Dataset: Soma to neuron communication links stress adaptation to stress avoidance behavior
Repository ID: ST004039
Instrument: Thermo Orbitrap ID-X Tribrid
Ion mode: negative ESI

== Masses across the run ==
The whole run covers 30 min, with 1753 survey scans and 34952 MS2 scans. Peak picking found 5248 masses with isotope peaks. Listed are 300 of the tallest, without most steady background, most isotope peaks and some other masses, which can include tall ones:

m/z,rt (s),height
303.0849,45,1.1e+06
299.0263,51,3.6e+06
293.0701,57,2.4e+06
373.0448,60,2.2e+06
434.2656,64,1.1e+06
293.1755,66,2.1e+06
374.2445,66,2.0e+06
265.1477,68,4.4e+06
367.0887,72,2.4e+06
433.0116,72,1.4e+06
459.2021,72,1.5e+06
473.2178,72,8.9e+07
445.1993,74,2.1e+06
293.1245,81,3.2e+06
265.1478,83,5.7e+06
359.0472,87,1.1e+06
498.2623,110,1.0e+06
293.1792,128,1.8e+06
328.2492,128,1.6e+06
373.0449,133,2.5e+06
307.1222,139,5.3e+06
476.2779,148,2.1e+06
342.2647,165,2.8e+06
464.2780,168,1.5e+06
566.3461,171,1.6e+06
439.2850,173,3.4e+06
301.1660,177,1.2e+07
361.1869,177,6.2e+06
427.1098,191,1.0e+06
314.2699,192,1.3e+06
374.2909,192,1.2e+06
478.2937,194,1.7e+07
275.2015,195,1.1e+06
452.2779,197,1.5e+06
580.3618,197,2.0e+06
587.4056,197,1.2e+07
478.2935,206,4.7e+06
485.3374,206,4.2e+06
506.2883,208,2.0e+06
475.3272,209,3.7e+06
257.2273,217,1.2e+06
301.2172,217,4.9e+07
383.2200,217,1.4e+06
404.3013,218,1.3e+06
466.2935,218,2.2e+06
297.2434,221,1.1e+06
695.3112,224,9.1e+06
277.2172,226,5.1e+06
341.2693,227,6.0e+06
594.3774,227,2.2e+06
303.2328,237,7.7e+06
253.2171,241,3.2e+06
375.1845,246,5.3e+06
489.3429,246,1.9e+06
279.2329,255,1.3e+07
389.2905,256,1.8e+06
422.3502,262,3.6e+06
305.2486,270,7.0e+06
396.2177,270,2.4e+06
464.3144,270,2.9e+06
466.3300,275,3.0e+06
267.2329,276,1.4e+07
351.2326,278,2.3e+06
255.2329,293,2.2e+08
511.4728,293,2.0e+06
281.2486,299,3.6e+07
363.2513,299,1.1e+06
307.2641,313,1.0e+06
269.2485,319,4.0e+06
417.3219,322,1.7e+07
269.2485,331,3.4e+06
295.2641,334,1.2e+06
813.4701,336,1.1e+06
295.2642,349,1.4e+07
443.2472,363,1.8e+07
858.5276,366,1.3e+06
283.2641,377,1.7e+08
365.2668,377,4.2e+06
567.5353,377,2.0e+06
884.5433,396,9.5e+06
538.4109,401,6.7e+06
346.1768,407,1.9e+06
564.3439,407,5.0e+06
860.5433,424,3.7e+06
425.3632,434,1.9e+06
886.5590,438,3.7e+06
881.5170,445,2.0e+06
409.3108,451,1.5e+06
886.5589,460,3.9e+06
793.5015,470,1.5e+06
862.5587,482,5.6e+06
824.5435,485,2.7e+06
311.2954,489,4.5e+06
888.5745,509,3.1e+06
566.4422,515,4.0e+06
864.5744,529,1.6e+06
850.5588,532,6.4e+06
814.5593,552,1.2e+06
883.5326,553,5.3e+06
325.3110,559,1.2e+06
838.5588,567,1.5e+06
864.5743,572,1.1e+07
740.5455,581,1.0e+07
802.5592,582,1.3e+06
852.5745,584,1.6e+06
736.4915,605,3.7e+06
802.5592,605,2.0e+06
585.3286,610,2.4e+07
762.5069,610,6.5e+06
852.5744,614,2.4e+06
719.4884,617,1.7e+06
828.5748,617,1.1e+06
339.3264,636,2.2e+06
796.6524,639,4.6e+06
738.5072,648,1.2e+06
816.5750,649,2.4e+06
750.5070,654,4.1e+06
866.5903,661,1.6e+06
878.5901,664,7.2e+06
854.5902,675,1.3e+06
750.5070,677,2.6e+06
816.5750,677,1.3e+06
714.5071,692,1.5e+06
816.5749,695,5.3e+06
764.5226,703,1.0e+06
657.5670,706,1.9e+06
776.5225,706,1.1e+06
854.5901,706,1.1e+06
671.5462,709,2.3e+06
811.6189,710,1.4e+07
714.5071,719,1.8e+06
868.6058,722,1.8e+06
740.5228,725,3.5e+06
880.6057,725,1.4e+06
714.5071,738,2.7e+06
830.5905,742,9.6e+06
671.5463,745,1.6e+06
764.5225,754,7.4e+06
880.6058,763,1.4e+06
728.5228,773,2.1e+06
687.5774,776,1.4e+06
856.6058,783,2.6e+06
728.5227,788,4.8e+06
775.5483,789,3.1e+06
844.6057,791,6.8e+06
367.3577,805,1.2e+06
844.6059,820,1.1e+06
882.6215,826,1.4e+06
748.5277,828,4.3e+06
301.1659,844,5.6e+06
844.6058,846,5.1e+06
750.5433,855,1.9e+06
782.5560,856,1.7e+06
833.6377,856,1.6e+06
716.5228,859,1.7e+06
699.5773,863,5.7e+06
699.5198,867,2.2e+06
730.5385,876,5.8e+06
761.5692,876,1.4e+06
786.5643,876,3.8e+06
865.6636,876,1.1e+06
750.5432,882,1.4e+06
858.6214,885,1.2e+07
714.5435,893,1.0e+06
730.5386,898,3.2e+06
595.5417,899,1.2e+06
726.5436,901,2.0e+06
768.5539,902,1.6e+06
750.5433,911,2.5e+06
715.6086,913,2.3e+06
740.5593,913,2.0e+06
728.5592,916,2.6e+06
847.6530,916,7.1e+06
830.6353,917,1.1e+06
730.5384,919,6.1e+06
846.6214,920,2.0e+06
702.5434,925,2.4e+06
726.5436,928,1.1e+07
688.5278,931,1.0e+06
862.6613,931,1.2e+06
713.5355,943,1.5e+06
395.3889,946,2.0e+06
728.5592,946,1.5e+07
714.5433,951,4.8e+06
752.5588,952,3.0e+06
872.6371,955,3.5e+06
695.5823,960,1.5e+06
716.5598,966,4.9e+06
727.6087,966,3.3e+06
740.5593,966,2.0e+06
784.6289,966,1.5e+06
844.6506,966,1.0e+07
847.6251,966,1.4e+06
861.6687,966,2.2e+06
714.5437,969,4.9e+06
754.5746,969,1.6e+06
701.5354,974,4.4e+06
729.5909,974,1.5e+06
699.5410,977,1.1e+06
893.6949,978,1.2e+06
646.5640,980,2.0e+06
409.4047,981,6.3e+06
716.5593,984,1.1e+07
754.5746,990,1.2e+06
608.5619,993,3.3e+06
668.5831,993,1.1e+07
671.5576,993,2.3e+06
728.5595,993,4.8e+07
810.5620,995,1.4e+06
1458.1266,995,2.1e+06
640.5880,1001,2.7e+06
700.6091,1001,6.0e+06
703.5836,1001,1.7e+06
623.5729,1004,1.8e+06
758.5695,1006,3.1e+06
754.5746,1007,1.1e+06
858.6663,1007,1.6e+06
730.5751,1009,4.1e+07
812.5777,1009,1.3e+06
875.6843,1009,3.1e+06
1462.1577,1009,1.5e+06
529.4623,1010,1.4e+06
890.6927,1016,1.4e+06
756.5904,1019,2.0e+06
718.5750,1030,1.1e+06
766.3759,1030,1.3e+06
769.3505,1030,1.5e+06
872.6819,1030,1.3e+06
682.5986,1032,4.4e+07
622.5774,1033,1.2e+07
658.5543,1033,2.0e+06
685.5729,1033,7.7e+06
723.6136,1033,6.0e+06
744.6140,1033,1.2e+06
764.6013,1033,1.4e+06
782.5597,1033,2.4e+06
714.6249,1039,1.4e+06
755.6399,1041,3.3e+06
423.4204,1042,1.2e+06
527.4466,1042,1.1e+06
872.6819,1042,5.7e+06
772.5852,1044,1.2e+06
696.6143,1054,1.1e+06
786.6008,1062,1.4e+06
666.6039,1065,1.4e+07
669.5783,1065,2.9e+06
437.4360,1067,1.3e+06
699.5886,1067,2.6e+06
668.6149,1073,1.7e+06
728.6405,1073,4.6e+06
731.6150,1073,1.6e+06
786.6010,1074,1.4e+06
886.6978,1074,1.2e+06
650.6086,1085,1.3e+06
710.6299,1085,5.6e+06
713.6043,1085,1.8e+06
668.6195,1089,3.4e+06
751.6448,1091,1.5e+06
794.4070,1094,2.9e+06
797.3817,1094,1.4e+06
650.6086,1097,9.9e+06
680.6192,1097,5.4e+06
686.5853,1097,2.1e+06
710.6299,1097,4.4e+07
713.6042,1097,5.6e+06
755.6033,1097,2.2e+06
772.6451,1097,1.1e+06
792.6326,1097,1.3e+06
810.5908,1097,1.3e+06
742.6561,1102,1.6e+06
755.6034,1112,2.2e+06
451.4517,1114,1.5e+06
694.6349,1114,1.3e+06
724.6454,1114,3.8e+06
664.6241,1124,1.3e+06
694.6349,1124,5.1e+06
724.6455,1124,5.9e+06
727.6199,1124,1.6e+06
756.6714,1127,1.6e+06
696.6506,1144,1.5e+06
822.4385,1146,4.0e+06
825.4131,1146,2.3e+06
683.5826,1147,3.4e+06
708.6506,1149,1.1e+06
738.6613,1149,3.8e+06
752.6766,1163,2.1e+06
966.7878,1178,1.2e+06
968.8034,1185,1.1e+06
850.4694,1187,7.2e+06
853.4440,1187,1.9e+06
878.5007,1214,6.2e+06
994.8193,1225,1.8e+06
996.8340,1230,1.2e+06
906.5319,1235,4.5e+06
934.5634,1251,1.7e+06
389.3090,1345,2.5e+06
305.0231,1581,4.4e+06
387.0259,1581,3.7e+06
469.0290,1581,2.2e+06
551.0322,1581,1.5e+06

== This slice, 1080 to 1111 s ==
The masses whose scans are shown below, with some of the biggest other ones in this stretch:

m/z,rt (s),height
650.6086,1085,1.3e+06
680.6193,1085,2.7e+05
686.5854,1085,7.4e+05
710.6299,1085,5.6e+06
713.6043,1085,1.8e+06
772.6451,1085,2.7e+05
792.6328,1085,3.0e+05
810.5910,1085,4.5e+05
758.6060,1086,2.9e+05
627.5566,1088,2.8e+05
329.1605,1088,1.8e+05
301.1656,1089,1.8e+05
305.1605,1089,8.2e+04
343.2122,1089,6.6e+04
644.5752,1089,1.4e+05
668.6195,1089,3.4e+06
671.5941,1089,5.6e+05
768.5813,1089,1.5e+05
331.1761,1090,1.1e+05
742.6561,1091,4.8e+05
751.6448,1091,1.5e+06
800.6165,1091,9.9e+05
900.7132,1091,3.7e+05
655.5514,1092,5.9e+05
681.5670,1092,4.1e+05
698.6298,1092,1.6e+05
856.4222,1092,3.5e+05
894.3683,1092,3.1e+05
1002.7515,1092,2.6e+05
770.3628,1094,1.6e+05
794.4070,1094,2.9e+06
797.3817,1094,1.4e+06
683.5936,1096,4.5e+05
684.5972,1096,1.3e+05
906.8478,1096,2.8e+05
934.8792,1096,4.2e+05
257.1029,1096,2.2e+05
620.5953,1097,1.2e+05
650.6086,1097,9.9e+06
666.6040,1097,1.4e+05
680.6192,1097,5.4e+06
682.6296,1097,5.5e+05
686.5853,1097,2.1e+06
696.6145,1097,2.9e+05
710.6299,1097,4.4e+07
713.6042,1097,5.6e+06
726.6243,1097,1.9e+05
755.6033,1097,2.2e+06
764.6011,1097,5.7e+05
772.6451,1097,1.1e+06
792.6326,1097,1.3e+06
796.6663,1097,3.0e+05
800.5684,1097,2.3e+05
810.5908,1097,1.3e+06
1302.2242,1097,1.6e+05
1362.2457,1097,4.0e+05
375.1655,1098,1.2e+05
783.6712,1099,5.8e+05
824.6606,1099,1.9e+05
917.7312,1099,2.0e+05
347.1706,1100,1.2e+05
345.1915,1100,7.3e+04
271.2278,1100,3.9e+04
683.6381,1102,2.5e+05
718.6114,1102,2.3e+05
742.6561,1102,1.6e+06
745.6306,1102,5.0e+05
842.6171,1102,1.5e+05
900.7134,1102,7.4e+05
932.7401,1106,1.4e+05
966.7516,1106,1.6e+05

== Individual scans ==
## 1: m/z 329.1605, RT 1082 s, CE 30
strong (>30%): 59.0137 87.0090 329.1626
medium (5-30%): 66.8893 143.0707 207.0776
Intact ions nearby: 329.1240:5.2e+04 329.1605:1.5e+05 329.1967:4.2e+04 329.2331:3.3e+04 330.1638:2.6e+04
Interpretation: Candidate ion formulas, none certain: C16H25O7- 0.77; C17H21N4O3- 0.10. Under C16H25O7-: assigned ions: 143.0707 C7H11O3-, 87.0090 C3H3O3-, 59.0137 C2H3O2-.

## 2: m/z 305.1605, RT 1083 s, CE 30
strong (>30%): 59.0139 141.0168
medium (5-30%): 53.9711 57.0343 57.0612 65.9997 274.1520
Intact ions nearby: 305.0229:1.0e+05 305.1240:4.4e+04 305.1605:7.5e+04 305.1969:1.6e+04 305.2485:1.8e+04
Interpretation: Ion formula probably C14H25O7-. This scan alone may not settle the call. Much of the strong signal is not assigned to this ion. The spectrum may be mixed.

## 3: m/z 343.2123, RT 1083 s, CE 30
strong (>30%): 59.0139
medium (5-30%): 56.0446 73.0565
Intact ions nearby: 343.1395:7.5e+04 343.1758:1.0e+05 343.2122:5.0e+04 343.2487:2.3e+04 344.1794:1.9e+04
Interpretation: The ion is C18H31O6-.
Peaks:
m/z 59.0139 C2H3O2-

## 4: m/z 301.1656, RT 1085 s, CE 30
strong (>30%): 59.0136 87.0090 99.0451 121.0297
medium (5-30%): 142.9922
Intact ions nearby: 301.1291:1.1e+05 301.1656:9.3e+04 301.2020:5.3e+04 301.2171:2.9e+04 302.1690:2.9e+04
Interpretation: The ion is C15H25O6-.
Peaks:
m/z 59.0136 C2H3O2-
m/z 87.0090 C3H3O3-
m/z 99.0451 C5H7O2-
m/z 121.0297 C7H5O2-

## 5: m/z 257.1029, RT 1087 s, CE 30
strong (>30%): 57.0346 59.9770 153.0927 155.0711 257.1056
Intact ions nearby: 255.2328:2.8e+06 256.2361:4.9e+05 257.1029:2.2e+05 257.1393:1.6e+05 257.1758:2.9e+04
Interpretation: The ion is C12H17O6-.
Peaks:
m/z 57.0346 C3H5O-
m/z 153.0927 C9H13O2-
m/z 155.0711 C8H11O3-
m/z 257.1056 C12H17O6- precursor

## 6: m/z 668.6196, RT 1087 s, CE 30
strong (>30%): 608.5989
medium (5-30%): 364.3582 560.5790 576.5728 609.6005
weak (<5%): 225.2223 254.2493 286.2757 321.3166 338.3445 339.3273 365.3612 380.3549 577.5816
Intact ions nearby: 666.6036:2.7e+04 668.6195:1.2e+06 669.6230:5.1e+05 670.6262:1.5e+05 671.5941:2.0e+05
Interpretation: Lipid Cer 39:0;O2 (C39H79NO3, [M+CH3COO]-); chains and positions are not fixed.
Peaks:
m/z 321.3166 C22H41O-
m/z 339.3273 C22H43O2-
m/z 364.3582 C24H46NO-
m/z 560.5790 C38H74NO-
m/z 576.5728 C38H74NO2- loss of C3H8O3
m/z 608.5989 C39H78NO3- loss of C2H4O2

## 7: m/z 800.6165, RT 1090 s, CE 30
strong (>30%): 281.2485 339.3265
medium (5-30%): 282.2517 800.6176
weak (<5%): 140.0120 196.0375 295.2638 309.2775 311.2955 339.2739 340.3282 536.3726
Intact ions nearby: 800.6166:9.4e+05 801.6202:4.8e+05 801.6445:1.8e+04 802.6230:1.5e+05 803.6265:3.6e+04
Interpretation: [M-H]- of PE 18:1_22:0, C45H88NO8P (rule-based lipid annotation).
Peaks:
m/z 281.2485 C18H33O2-
m/z 339.3265 C22H43O2-
m/z 536.3726 C27H55NO7P-
m/z 800.6176 C45H87NO8P- precursor

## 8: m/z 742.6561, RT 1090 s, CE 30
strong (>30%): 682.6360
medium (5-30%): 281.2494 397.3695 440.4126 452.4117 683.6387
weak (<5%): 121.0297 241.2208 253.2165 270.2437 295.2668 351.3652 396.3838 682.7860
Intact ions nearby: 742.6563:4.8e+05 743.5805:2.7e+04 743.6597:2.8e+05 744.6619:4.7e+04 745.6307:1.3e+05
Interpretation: Lipid Cer 42:0;O4 (C42H85NO5, [M+CH3COO]-); chains and positions are not fixed.
Peaks:
m/z 281.2494 C18H33O2-
m/z 397.3695 C25H49O3-
m/z 452.4117 C28H54NO3-
m/z 682.6360 C42H84NO5- loss of C2H4O2

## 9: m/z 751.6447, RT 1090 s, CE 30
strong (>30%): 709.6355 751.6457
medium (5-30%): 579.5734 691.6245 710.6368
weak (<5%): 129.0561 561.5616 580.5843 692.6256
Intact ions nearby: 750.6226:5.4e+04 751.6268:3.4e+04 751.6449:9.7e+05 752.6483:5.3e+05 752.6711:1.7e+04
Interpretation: The ion is C46H87O7-.
Peaks:
m/z 579.5734 C38H75O3-
m/z 691.6245 C44H83O5- loss of C2H4O2
m/z 709.6355 C44H85O6- loss of C2H2O
m/z 751.6457 C46H87O7- precursor

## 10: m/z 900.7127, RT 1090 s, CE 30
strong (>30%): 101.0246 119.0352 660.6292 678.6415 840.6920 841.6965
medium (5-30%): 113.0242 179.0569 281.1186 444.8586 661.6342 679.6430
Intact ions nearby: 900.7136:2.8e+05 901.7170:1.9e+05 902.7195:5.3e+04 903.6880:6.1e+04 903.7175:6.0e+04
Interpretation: Ion C51H98NO11-, likely [M+CH3COO]- of C49H95NO9; structure open.
Peaks:
m/z 101.0246 C4H5O3-
m/z 113.0242 C5H5O3-
m/z 119.0352 C4H7O4-
m/z 179.0569 C6H11O6-
m/z 281.1186 C18H17O3-
m/z 660.6292 C43H82NO3-
m/z 678.6415 C43H84NO4-
m/z 840.6920 C49H94NO9- loss of C2H4O2

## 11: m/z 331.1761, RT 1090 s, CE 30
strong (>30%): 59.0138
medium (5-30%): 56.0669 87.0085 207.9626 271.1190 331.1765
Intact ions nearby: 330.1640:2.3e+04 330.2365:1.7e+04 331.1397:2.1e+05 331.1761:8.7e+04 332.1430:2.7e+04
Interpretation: The ion is C16H27O7-.
Peaks:
m/z 59.0138 C2H3O2-
m/z 87.0085 C3H3O3-
m/z 271.1190 C13H19O6- loss of C3H8O
m/z 331.1765 C16H27O7- precursor

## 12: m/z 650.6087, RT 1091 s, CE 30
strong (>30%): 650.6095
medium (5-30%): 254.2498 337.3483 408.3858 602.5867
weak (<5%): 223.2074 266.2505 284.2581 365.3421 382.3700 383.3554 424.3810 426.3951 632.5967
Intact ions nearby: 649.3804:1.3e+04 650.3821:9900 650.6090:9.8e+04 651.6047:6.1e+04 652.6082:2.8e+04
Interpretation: Ion C41H80NO4-, likely [M-H]- of C41H81NO4; structure open.
Peaks:
m/z 223.2074 C15H27O-
m/z 254.2498 C16H32NO-
m/z 337.3483 C23H45O-
m/z 365.3421 C24H45O2-
m/z 382.3700 C24H48NO2-
m/z 408.3858 C26H50NO2-
m/z 426.3951 C26H52NO3-
m/z 602.5867 C40H76NO2- loss of CH4O2
m/z 632.5967 C41H78NO3- loss of H2O
m/z 650.6095 C41H80NO4- precursor

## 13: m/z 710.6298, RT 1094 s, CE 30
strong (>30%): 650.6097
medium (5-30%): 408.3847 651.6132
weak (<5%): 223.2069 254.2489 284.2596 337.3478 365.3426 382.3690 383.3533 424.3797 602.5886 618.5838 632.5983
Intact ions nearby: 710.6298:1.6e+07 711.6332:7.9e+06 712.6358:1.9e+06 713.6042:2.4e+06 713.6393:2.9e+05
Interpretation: The ion is C43H84NO6-.
Peaks:
m/z 254.2489 C16H32NO-
m/z 337.3478 C23H45O-
m/z 408.3847 C26H50NO2-
m/z 602.5886 C40H76NO2-
m/z 650.6097 C41H80NO4- loss of C2H4O2

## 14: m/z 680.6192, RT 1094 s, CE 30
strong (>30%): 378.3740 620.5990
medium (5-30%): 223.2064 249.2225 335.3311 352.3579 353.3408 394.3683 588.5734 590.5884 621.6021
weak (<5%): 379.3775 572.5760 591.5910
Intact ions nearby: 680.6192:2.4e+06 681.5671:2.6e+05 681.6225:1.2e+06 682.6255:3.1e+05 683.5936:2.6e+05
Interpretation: Ion C42H82NO5-, likely [M+CH3COO]- of C40H79NO3; structure open. Class: Sphingolipids.
Peaks:
m/z 223.2064 C15H27O-
m/z 249.2225 C17H29O-
m/z 335.3311 C23H43O-
m/z 352.3579 C23H46NO-
m/z 378.3740 C25H48NO-
m/z 394.3683 C25H48NO2-
m/z 572.5760 C39H74NO-
m/z 588.5734 C39H74NO2- loss of C3H8O3
m/z 590.5884 C39H76NO2- loss of C3H6O3
m/z 620.5990 C40H78NO3- loss of C2H4O2

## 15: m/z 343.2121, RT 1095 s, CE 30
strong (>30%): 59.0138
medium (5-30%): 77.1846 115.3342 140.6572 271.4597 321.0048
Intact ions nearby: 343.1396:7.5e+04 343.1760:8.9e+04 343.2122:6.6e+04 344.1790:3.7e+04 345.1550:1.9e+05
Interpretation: Ion formula probably C18H31O6-. This scan alone may not settle the call. Much of the strong signal is not assigned to this ion. The spectrum may be mixed.

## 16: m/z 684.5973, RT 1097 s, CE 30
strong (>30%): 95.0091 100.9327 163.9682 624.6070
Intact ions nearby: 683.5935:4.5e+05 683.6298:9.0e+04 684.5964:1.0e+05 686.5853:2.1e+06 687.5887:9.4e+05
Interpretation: Reads as inorganic or metal-containing ion.

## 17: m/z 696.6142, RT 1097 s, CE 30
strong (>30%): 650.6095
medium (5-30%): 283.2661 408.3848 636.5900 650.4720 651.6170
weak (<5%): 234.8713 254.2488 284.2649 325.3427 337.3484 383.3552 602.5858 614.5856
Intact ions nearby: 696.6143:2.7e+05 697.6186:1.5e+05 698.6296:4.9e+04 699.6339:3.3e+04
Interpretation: Elutes with scan 12, and together they fit one molecule, C41H81NO4, as [M-H]- there and [M+HCOO]- here. So this ion is probably C42H82NO6-.
Peaks:
m/z 254.2488 C16H32NO-
m/z 337.3484 C23H45O-
m/z 408.3848 C26H50NO2-
m/z 650.6095 C41H80NO4- loss of CH2O2

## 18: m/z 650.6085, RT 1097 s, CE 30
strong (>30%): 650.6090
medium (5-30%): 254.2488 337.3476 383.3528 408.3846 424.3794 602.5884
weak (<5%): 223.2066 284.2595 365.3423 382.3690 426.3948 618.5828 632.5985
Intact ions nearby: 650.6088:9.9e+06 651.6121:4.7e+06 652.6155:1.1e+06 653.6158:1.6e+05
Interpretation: Elutes with scan 13, and the two masses fit one molecule, C41H81NO4, as [M+CH3COO]- there and [M-H]- here. The ion is then C41H80NO4-.
Peaks:
m/z 223.2066 C15H27O-
m/z 254.2488 C16H32NO-
m/z 284.2595 C17H34NO2-
m/z 337.3476 C23H45O-
m/z 365.3423 C24H45O2-
m/z 382.3690 C24H48NO2-
m/z 383.3528 C24H47O3-
m/z 408.3846 C26H50NO2-
m/z 424.3794 C26H50NO3-
m/z 426.3948 C26H52NO3-
m/z 602.5884 C40H76NO2- loss of CH4O2
m/z 618.5828 C40H76NO3- loss of CH4O
m/z 632.5985 C41H78NO3- loss of H2O
m/z 650.6090 C41H80NO4- precursor

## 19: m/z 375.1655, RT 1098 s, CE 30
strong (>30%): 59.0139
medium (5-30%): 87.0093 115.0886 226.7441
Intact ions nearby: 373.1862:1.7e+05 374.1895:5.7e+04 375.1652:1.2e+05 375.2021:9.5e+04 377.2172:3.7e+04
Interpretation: The ion is C17H27O9-.
Peaks:
m/z 59.0139 C2H3O2-
m/z 87.0093 C3H3O3-

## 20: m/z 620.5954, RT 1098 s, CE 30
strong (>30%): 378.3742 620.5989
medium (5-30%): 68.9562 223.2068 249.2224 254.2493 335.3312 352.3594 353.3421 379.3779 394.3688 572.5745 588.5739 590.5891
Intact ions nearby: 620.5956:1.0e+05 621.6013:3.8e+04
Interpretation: Lipid Cer 40:1;O2 (C40H79NO3, [M-H]-); chains and positions are not fixed.
Peaks:
m/z 223.2068 C15H27O-
m/z 249.2224 C17H29O-
m/z 254.2493 C16H32NO-
m/z 335.3312 C23H43O-
m/z 352.3594 C23H46NO-
m/z 353.3421 C23H45O2-
m/z 378.3742 C25H48NO-
m/z 394.3688 C25H48NO2-
m/z 588.5739 C39H74NO2- loss of CH4O
m/z 590.5891 C39H76NO2- loss of CH2O
m/z 620.5989 C40H78NO3- precursor

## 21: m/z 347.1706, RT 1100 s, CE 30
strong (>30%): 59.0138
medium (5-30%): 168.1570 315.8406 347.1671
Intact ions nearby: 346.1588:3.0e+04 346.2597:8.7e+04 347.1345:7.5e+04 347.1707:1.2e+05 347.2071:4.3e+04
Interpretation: The ion is C16H27O8-.
Peaks:
m/z 59.0138 C2H3O2-
m/z 347.1671 C16H27O8- precursor

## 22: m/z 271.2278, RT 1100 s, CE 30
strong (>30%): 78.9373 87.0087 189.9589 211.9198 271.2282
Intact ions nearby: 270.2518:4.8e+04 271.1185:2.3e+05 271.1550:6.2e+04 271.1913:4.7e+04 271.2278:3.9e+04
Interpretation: Ion formula probably C16H31O3-. This ion alone may not settle the call. The spectrum may be mixed.

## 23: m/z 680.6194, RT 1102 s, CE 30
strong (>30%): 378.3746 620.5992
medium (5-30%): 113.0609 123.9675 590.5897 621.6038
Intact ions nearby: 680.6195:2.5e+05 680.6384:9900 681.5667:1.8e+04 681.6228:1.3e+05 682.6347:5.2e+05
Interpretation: Tentatively the lipid Cer 40:1;O2 (C40H79NO3, [M+CH3COO]-).
Peaks:
m/z 113.0609 C6H9O2-
m/z 378.3746 C25H48NO-
m/z 590.5897 C39H76NO2- loss of C3H6O3
m/z 620.5992 C40H78NO3- loss of C2H4O2

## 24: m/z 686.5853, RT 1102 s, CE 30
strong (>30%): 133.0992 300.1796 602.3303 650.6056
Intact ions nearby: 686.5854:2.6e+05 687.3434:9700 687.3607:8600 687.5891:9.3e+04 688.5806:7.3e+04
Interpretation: Elutes with scan 12, and together they fit one molecule, C41H81NO4, as [M-H]- there and [M+Cl]- here. The ion is then C41H81ClNO4-.

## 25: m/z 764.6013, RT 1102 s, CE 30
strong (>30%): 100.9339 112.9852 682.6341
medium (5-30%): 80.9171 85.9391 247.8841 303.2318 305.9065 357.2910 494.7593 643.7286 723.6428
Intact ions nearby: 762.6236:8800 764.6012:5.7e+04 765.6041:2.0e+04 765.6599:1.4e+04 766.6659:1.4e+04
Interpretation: Appears at about the same time as scan 12, and together they fit one molecule, C41H81NO4, as [M-H]- there and [M+CF3COO]- here. So this ion is probably C43H81F3NO6-.

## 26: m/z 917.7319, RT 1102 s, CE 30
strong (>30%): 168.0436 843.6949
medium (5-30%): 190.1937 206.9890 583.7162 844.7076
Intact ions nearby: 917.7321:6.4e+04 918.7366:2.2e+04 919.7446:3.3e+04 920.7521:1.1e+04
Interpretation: Tentatively the lipid SM 44:1;O3 (C49H99N2O7P, [M+CH3COO]-).
Peaks:
m/z 168.0436 C4H11NO4P-
m/z 843.6949 C48H96N2O7P- loss of C3H6O2

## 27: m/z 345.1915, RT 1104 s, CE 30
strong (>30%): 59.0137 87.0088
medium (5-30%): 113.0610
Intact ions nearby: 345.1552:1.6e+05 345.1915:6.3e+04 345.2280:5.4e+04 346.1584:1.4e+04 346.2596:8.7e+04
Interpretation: The ion is C17H29O7-.
Peaks:
m/z 59.0137 C2H3O2-
m/z 87.0088 C3H3O3-
m/z 113.0610 C6H9O2-

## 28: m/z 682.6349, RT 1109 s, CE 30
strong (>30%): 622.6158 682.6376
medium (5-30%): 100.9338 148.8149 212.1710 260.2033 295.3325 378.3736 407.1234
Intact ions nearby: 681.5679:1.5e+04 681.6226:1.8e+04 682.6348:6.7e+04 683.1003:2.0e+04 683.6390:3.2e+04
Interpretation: Tentatively the lipid Cer 41:0;O2 (C41H83NO3, [M+HCOO]-). This scan alone may not settle the call.
Peaks:
m/z 378.3736 C25H48NO-
m/z 622.6158 C40H80NO3- loss of C2H4O2
m/z 682.6376 C42H84NO5- precursor

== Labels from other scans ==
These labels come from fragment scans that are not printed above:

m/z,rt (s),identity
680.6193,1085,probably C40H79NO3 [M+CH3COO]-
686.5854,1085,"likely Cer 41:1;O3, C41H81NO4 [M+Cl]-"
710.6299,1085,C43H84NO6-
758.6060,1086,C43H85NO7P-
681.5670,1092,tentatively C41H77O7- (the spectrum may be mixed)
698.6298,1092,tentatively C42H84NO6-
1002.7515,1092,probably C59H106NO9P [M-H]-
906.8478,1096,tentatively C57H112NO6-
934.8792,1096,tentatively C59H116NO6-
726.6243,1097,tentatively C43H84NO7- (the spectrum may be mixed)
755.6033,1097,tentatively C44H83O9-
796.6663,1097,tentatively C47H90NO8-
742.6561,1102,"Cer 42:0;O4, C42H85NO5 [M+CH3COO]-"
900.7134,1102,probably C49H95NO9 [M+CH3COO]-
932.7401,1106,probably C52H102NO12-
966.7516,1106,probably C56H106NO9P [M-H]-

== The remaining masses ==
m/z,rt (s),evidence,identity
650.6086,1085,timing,probably [M-H]- of the molecule that gives 686.5854 (likely Cer 41:1;O3)
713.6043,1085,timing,probably [M+NO3]- of the molecule that gives 686.5854 (likely Cer 41:1;O3)
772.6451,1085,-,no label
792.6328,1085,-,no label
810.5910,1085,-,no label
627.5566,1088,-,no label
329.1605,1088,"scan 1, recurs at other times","no label (perhaps background, or a peak's tail)"
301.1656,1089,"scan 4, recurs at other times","C15H25O6- (perhaps background, or a peak's tail)"
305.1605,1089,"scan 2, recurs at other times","tentatively C14H25O7- (the spectrum may be mixed) (perhaps background, or a peak's tail)"
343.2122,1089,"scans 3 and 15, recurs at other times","C18H31O6- (perhaps background, or a peak's tail)"
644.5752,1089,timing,probably [M+Cl]- of the molecule that gives 668.6195 (Cer 39:0;O2)
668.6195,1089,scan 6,"Cer 39:0;O2, C39H79NO3 [M+CH3COO]-"
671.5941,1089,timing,probably [M+NO3]- of the molecule that gives 668.6195 (Cer 39:0;O2)
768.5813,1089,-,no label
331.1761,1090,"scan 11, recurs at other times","C16H27O7- (perhaps background, or a peak's tail)"
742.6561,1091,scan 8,"Cer 42:0;O4, C42H85NO5 [M+CH3COO]-"
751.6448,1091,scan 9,C46H87O7-
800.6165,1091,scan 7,"PE 18:1_22:0, C45H88NO8P [M-H]-"
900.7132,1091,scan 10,probably C49H95NO9 [M+CH3COO]-
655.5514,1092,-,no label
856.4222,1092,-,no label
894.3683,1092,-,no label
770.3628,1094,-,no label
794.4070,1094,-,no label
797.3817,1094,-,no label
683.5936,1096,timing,probably [M+NO3]- of the molecule that gives 620.5953 (Cer 40:1;O2)
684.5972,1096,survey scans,probably an isotope peak of 683.5936
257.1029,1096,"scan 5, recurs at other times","C12H17O6- (perhaps background, or a peak's tail)"
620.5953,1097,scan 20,"Cer 40:1;O2, C40H79NO3 [M-H]-"
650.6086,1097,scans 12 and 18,probably C41H81NO4 [M-H]-
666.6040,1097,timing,probably [M+HCOO]- of the molecule that gives 680.6192 (tentatively Cer 40:1;O2)
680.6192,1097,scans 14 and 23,"tentatively Cer 40:1;O2, C40H79NO3 [M+CH3COO]-"
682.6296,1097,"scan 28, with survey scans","probably an isotope peak of 680.6192, and not the ion that its scan alone suggests"
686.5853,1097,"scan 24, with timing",probably [M+Cl]- of the molecule that gives 650.6086 (C41H81NO4)
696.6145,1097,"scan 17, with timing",probably [M+HCOO]- of the molecule that gives 650.6086 (C41H81NO4)
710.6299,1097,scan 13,C43H84NO6-
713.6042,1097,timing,probably [M+NO3]- of the molecule that gives 650.6086 (C41H81NO4)
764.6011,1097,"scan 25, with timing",probably [M+CF3COO]- of the molecule that gives 650.6086 (C41H81NO4)
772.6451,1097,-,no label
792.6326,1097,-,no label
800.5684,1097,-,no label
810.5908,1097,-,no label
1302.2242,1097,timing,probably [2M-H]- of the molecule that gives 650.6086 (C41H81NO4)
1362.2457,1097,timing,probably [2M-H]- of the molecule that gives 726.6243 (tentatively C42H83NO5)
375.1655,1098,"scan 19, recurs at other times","C17H27O9- (perhaps background, or a peak's tail)"
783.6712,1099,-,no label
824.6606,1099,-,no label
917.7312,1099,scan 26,"tentatively SM 44:1;O3, C49H99N2O7P [M+CH3COO]-"
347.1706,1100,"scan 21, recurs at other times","C16H27O8- (perhaps background, or a peak's tail)"
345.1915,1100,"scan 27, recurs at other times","C17H29O7- (perhaps background, or a peak's tail)"
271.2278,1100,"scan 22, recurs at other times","tentatively C16H31O3- (the spectrum may be mixed) (perhaps background, or a peak's tail)"
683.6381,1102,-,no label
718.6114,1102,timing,probably [M+Cl]- of the molecule that gives 742.6561 (Cer 42:0;O4)
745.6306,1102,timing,probably [M+NO3]- of the molecule that gives 742.6561 (Cer 42:0;O4)
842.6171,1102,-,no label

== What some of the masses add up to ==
- At 1085 s, 3 masses probably come from one molecule, likely Cer 41:1;O3 (C41H81NO4): 686.5854 [M+Cl]-, 650.6086 [M-H]- and 713.6043 [M+NO3]-.
- At 1089 s, 3 masses probably come from one molecule, Cer 39:0;O2 (C39H79NO3): 668.6195 [M+CH3COO]-, 644.5752 [M+Cl]- and 671.5941 [M+NO3]-.
- At 1097 s, 2 masses probably come from one molecule, Cer 40:1;O2 (C40H79NO3): 620.5953 [M-H]- and 683.5936 [M+NO3]-.
- At 1097 s, 2 masses probably come from one molecule, tentatively Cer 40:1;O2 (C40H79NO3): 680.6192 [M+CH3COO]- and 666.6040 [M+HCOO]-.
- At 1097 s, 6 masses probably come from one molecule, C41H81NO4: 650.6086 [M-H]-, 696.6145 [M+HCOO]-, 686.5853 [M+Cl]-, 713.6042 [M+NO3]-, 764.6011 [M+CF3COO]- and 1302.2242 [2M-H]-.
- At 1097 s, 2 masses probably come from one molecule, C42H83NO5: 726.6243 [M+HCOO]- and 1362.2457 [2M-H]-.
- At 1102 s, 3 masses probably come from one molecule, Cer 42:0;O4 (C42H85NO5): 742.6561 [M+CH3COO]-, 718.6114 [M+Cl]- and 745.6306 [M+NO3]-.